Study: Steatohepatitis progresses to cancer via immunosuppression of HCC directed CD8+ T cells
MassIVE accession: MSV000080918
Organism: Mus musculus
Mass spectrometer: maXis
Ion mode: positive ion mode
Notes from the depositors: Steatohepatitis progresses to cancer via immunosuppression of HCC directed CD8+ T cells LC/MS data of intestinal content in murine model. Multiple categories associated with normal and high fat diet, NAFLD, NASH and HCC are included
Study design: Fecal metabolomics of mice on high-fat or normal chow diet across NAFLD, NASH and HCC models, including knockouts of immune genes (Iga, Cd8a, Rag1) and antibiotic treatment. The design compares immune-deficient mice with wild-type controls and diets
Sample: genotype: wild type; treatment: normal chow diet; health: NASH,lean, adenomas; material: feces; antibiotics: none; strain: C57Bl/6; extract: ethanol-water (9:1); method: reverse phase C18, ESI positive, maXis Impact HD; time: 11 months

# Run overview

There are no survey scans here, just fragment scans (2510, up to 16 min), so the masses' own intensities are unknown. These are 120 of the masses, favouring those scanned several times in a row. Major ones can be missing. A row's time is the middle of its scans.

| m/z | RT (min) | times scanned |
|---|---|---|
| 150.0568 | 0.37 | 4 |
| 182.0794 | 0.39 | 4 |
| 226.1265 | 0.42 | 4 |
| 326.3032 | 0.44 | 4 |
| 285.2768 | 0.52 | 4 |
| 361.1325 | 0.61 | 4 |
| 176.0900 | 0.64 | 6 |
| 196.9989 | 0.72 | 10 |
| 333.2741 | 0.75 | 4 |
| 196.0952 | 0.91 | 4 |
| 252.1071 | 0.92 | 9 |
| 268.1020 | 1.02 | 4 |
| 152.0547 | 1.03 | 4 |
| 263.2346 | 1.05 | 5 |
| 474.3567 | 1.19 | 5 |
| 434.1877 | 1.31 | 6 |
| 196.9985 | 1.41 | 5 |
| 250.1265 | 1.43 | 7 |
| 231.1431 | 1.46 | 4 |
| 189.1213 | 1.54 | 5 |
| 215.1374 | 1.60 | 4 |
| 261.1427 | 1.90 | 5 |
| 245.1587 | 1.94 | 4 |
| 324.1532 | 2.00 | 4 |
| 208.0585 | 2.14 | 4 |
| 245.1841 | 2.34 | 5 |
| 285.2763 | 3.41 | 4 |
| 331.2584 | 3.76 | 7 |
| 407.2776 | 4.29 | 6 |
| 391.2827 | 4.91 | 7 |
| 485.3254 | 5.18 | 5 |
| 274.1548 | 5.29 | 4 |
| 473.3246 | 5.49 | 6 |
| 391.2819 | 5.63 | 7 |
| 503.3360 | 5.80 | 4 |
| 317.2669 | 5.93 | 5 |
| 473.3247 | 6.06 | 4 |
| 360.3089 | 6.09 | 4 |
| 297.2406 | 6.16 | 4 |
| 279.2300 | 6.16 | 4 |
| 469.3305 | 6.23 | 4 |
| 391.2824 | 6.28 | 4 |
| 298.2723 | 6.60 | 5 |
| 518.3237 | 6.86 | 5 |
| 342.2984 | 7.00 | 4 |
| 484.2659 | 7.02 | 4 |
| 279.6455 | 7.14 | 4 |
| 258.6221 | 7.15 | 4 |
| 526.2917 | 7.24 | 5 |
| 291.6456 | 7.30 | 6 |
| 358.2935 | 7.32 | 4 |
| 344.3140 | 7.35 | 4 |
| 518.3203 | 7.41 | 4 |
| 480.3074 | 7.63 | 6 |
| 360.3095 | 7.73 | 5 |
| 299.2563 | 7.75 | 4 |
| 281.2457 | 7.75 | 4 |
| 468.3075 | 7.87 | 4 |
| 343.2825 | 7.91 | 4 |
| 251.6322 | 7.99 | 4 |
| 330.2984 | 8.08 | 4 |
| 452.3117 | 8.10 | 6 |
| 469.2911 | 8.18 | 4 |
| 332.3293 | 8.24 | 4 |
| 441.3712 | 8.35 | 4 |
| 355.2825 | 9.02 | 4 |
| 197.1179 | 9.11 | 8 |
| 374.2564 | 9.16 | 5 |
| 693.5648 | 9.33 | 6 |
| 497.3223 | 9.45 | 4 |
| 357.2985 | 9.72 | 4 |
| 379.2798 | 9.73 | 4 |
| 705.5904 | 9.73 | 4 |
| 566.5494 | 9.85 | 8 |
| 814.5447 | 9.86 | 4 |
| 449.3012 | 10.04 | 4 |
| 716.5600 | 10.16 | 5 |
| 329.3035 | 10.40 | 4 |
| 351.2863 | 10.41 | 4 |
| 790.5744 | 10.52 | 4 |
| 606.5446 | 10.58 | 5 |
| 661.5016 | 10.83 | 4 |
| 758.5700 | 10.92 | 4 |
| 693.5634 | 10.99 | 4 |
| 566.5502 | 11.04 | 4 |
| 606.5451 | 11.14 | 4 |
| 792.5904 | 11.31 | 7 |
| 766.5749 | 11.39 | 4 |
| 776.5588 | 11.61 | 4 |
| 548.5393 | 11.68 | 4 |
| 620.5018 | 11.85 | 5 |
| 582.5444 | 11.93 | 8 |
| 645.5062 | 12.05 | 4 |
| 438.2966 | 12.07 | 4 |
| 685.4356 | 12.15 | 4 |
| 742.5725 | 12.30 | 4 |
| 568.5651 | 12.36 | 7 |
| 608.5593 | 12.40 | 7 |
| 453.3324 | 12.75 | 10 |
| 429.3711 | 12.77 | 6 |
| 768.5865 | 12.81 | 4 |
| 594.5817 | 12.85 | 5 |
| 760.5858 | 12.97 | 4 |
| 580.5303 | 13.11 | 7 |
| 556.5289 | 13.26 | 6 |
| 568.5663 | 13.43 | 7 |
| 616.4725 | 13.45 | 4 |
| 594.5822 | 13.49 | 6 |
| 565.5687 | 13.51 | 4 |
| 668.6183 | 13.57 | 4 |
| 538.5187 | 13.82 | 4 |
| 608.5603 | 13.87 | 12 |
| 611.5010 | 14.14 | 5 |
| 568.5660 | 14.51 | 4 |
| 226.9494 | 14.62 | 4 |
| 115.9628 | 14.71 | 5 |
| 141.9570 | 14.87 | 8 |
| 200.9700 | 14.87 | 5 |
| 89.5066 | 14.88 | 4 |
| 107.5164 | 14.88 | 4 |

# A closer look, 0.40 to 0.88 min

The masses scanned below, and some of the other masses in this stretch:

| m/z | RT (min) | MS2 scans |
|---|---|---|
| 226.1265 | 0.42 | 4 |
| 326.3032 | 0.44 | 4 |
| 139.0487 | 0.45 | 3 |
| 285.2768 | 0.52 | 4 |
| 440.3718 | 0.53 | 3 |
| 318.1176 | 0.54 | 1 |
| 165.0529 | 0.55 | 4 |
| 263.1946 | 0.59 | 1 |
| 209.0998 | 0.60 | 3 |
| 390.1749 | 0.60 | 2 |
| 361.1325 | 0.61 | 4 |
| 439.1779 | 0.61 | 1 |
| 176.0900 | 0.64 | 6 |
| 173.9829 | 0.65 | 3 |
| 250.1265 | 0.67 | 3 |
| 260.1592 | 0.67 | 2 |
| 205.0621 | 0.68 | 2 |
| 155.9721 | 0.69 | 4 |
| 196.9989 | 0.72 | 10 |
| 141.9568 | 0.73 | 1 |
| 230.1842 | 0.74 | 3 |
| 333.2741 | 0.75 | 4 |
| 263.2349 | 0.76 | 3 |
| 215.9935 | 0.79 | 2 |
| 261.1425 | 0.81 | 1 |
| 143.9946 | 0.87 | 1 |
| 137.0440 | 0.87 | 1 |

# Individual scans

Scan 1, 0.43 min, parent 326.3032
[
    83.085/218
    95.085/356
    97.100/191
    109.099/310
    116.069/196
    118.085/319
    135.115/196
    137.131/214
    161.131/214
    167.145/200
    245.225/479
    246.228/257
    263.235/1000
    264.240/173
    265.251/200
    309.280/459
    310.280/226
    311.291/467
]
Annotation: Ion formula C20H40NO2+; adduct and structure open. (p = 0.95).
Peaks:
  83.085 = C6H11+
  95.085 = C7H11+
  97.100 = C7H13+
  109.099 = C8H13+
  135.115 = C10H15+
  137.131 = C10H17+ (loss of C10H23NO2)
  161.131 = C12H17+
  245.225 = C18H29+
  263.235 = C18H31O+
  265.251 = C18H33O+ (loss of C2H7NO)

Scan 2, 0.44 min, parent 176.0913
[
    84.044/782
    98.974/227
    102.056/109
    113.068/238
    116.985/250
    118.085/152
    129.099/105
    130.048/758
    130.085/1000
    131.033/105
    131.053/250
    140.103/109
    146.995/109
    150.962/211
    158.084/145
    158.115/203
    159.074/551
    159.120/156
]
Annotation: Mass differences fit C2H7N to 131.033, CH2O2 to 130.085. Fragments with one fitting formula: 118.085 C5H12NO2+, 84.044 C4H6NO+. Formula: undetermined. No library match.

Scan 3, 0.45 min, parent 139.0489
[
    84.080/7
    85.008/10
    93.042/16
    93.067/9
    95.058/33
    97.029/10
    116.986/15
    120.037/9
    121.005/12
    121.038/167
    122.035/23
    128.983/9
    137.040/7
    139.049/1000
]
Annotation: [M+H]+ of C6H6N2O2; best candidate, uncertain: Urocanic acid, O=C(O)C=Cc1cnc[nH]1. A better scan would help confirm this. (p = 0.61).
Peaks:
  95.058 = C5H7N2+ (loss of CO2)
  97.029 = C5H5O2+ (loss of CH2N2)
  121.038 = C6H5N2O+ (loss of H2O)
  139.049 = C6H7N2O2+ (precursor)
Chance of each structure for C6H6N2O2 [M+H]+:
  61% Urocanic acid, O=C(O)C=Cc1cnc[nH]1
  39% not listed

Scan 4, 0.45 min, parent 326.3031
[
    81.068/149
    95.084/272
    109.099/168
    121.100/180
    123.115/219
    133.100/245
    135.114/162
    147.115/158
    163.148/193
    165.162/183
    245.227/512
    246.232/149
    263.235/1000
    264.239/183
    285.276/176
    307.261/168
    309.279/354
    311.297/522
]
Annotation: Ion formula C20H40NO2+; adduct and structure open. (p = 0.95).
Peaks:
  81.068 = C6H9+
  95.084 = C7H11+
  109.099 = C8H13+
  121.100 = C9H13+
  123.115 = C9H15+
  133.100 = C10H13+
  147.115 = C11H15+
  163.148 = C12H19+
  165.162 = C12H21+ (loss of C8H19NO2)
  245.227 = C18H29+
  263.235 = C18H31O+
  285.276 = C18H37O2+ (loss of C2H3N)

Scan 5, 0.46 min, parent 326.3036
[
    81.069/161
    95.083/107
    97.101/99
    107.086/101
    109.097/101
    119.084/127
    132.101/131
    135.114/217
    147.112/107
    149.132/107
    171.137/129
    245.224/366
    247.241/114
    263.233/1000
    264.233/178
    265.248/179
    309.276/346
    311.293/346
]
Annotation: Ion formula C20H40NO2+; adduct and structure open. (p = 0.95).
Peaks:
  81.069 = C6H9+
  95.083 = C7H11+
  97.101 = C7H13+
  107.086 = C8H11+
  119.084 = C9H11+
  135.114 = C10H15+
  149.132 = C11H17+
  171.137 = C10H19O2+ (loss of C10H21N)
  245.224 = C18H29+
  247.241 = C18H31+
  263.233 = C18H31O+
  265.248 = C18H33O+ (loss of C2H7NO)
  309.276 = C20H37O2+ (loss of NH3)

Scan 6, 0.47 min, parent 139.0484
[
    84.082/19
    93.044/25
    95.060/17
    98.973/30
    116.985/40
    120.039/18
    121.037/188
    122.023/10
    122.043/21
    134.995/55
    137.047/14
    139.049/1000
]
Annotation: [M+H]+ of C6H6N2O2; best candidate, uncertain: Urocanic acid, O=C(O)C=Cc1cnc[nH]1. (p = 0.64).
Peaks:
  93.044 = C5H5N2+ (loss of CH2O2)
  95.060 = C5H7N2+ (loss of CO2)
  121.037 = C6H5N2O+ (loss of H2O)
  122.023 = C6H4NO2+ (loss of NH3)
  139.049 = C6H7N2O2+ (precursor)
Chance of each structure for C6H6N2O2 [M+H]+:
  64% Urocanic acid, O=C(O)C=Cc1cnc[nH]1
  36% not listed

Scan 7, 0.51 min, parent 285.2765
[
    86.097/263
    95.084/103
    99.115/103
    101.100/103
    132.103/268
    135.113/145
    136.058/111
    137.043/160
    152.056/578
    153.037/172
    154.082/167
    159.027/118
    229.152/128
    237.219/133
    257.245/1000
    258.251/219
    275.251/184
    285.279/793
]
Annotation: Mass differences fit C2H4 to 257.245. Fragments with one fitting formula: 99.115 C7H15+. Formula: undetermined. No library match.

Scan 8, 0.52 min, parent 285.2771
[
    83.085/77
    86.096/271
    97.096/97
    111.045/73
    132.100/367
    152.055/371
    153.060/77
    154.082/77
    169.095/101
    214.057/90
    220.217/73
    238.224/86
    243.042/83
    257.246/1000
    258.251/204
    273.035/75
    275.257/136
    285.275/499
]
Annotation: Mass differences fit C2H4 to 257.246. Fragments with one fitting formula: 83.085 C6H11+. Formula: undetermined. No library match.

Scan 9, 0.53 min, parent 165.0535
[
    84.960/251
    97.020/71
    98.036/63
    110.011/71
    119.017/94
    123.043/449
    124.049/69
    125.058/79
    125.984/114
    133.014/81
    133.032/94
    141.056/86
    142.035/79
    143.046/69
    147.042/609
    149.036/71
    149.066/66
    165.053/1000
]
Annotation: Ion formula probably C9H9O3+. (p = 0.84).
Peaks:
  123.043 = C7H7O2+ (loss of C2H2O)
  147.042 = C9H7O2+ (loss of H2O)
  165.053 = C9H9O3+ (precursor)

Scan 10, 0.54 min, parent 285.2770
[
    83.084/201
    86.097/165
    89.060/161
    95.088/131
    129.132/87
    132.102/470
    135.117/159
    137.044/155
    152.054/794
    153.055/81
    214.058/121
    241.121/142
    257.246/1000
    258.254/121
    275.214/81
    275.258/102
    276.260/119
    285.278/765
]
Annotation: Mass differences fit C2H4 to 257.246. Fragments with one fitting formula: 89.060 C4H9O2+, 83.084 C6H11+. Formula: undetermined. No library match.

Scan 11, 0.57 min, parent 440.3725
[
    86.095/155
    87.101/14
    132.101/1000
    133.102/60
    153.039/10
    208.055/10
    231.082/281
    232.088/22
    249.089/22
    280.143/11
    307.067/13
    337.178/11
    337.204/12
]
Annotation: Ion formula probably C26H50NO4+. (p = 0.78).
Peaks:
  86.095 = C5H12N+
  132.101 = C6H14NO2+

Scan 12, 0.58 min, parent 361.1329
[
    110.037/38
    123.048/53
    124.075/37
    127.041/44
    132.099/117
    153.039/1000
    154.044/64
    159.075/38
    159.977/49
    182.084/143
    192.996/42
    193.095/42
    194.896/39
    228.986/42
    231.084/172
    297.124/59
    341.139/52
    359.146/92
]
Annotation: Ranked ion formulas (unconfirmed): C17H21N4O3S+, score 0.10. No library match.

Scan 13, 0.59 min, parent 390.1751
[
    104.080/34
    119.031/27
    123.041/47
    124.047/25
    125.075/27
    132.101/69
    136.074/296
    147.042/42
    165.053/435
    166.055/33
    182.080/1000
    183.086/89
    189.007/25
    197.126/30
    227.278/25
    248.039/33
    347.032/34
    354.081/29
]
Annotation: Ion formula probably C17H28NO9+. (p = 0.56).
Peaks:
  123.041 = C7H7O2+
  132.101 = C6H14NO2+
  136.074 = C8H10NO+
  147.042 = C9H7O2+
  165.053 = C9H9O3+
  182.080 = C9H12NO3+

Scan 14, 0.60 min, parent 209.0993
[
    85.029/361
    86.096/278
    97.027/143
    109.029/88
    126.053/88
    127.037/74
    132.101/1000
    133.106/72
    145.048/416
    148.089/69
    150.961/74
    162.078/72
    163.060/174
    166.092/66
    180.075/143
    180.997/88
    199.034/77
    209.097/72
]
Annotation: Fragments with one fitting formula: 86.096 C5H12N+. Formula: undetermined. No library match.

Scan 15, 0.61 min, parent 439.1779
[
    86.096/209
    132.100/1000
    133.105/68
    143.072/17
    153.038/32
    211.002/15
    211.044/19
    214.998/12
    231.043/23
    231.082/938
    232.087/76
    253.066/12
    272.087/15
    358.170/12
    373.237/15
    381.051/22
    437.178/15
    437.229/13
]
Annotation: Fragments with one fitting formula: 86.096 C5H12N+. Ranked ion formulas (unconfirmed): C23H27N4O3S+, score 0.14. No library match.

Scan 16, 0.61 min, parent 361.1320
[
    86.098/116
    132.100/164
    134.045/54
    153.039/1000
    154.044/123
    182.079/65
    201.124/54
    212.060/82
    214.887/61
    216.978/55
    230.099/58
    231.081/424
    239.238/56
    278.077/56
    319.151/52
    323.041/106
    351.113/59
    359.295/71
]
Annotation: Ranked ion formulas (unconfirmed): C17H21N4O3S+, score 0.27. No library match.

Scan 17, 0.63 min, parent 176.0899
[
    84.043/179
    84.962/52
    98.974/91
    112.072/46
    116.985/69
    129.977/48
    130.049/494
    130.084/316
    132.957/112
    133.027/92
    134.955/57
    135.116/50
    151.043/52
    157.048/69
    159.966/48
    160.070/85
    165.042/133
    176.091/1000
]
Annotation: Likely formula C7H13NO4 ([M+H]+, ion C7H14NO4+). (p = 0.82). Class: Carboxylic acids and derivatives.
Peaks:
  84.043 = C4H6NO+ (loss of C3H8O3)
  130.049 = C5H8NO3+ (loss of C2H6O)
  130.084 = C6H12NO2+ (loss of CH2O2)
  176.091 = C7H14NO4+ (precursor)
Chance of each structure for C7H13NO4 [M+H]+:
  21% Poly(gamma-ethyl L-glutamate), CCOC(=O)CCC(N)C(=O)O
  79% not listed

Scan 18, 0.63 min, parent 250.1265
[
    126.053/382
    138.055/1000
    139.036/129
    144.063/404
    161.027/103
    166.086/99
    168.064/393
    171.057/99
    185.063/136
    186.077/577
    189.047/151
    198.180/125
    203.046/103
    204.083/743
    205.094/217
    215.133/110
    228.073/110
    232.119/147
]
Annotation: [M+H]+ of C10H19NO6; best candidate, uncertain: CCOC1OC(CO)C(O)C(O)C1NC(C)=O. (p = 0.56). Class: Organooxygen compounds. A better scan would help confirm this.
Peaks:
  126.053 = C6H8NO2+
  138.055 = C7H8NO2+
  139.036 = C7H7O3+
  144.063 = C6H10NO3+ (loss of C4H10O3)
  166.086 = C9H12NO2+
  168.064 = C8H10NO3+
  204.083 = C8H14NO5+ (loss of C2H6O)
Chance of each structure for C10H19NO6 [M+H]+:
  56% CCOC1OC(CO)C(O)C(O)C1NC(C)=O
  44% not listed

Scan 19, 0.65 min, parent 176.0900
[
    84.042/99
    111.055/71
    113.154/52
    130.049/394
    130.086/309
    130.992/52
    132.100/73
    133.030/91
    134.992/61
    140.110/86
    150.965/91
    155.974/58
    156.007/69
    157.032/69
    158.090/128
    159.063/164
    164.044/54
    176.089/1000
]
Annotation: Likely formula C7H13NO4 ([M+H]+, ion C7H14NO4+).

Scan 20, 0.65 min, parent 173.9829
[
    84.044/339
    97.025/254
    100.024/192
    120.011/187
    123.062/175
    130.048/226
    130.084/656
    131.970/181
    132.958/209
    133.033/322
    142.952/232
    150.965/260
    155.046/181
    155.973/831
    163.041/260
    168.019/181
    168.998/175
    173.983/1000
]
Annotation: Ion formula probably C5H4NO4S+. A better scan would help confirm this. Much of the strong signal is not assigned to this ion.

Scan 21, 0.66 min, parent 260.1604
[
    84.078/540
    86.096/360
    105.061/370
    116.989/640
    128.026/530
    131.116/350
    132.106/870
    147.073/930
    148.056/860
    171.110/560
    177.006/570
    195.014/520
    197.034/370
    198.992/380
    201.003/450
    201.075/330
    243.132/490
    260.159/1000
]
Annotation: Ion formula probably C11H22N3O4+. A better scan would help confirm this. Much of the strong signal is not assigned to this ion.

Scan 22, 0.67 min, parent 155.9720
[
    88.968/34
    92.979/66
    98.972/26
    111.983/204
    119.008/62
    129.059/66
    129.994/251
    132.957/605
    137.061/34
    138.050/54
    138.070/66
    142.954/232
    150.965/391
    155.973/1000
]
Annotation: Reads as inorganic or metal-containing ion. (p = 0.80)

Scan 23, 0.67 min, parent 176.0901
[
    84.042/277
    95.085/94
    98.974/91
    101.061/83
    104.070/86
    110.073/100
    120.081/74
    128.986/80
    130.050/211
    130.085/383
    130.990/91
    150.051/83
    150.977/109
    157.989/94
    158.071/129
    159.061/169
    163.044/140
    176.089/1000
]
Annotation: [M+H]+ of C7H13NO4; best candidate, uncertain: Poly(gamma-ethyl L-glutamate), CCOC(=O)CCC(N)C(=O)O.

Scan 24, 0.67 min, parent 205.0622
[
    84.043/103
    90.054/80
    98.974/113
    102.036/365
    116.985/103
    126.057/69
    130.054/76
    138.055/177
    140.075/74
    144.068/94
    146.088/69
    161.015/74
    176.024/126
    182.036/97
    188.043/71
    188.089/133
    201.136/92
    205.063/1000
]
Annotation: Ion formula C7H13N2O3S+; adduct and structure open. A better scan would help confirm this.

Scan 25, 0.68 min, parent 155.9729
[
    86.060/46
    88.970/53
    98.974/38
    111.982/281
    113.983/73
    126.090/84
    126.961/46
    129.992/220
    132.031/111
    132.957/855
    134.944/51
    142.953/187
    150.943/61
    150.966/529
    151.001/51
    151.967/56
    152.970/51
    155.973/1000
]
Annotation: Reads as inorganic or metal-containing ion. (p = 0.80)

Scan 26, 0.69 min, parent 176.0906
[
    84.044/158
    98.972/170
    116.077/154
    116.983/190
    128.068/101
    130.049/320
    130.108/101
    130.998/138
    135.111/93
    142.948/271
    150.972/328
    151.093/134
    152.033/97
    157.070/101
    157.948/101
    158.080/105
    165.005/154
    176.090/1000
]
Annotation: Ion formula probably C7H14NO4+.

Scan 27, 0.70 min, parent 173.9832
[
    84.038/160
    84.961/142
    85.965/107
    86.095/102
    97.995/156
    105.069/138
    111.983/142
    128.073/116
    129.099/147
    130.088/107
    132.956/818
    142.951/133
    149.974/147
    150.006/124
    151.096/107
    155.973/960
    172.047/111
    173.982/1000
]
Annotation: Ion formula probably C5H4NO4S+. A better scan would help confirm this.

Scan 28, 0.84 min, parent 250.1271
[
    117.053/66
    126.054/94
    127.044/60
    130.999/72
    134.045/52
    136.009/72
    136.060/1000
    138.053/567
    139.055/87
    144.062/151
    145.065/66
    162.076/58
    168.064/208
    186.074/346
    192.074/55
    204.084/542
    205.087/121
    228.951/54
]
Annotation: [M+H]+ of C10H19NO6; best candidate, uncertain: CCOC1OC(CO)C(O)C(O)C1NC(C)=O. (p = 0.61). Class: Organooxygen compounds.
Peaks:
  117.053 = C5H9O3+ (loss of C5H11NO3)
  126.054 = C6H8NO2+
  136.060 = C4H10NO4+ (loss of C6H10O2)
  138.053 = C7H8NO2+
  162.076 = C6H12NO4+ (loss of C4H8O2)
  168.064 = C8H10NO3+
  186.074 = C8H12NO4+
  204.084 = C8H14NO5+ (loss of C2H6O)
Chance of each structure for C10H19NO6 [M+H]+:
  61% CCOC1OC(CO)C(O)C(O)C1NC(C)=O
  4% COC1OC(CO)C(O)C(OC)C1NC(C)=O
  35% not listed

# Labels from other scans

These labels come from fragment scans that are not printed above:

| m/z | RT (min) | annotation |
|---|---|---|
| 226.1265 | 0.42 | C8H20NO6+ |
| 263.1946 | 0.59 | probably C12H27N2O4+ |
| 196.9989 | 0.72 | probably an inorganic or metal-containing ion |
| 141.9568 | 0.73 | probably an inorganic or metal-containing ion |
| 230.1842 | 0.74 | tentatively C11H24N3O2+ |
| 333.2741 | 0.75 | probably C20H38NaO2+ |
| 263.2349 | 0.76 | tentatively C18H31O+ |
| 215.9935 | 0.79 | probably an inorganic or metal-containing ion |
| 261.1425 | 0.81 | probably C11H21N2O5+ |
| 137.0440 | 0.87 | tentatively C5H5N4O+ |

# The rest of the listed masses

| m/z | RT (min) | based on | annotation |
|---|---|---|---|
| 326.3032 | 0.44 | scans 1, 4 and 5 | C20H40NO2+ |
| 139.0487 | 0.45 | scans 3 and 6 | tentatively Urocanic acid, C6H6N2O2 [M+H]+ |
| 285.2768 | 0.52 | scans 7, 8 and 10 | unknown |
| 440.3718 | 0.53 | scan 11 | tentatively C26H50NO4+ |
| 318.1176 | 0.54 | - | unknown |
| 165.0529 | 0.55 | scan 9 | tentatively C9H9O3+ |
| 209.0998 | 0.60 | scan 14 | unknown |
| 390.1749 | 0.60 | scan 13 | tentatively C17H28NO9+ |
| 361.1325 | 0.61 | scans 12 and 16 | unknown |
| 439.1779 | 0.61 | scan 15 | unknown |
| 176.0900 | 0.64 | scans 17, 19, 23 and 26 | tentatively Poly(gamma-ethyl L-glutamate), C7H13NO4 [M+H]+ |
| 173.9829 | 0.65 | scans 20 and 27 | tentatively C5H4NO4S+ (the spectrum may be mixed) |
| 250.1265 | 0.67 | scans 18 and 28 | tentatively CCOC1OC(CO)C(O)C(O)C1NC(C)=O, C10H19NO6 [M+H]+ |
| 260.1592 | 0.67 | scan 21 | tentatively C11H22N3O4+ (the spectrum may be mixed) |
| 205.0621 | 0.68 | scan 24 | probably C7H13N2O3S+ |
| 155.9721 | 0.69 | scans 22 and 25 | probably an inorganic or metal-containing ion |
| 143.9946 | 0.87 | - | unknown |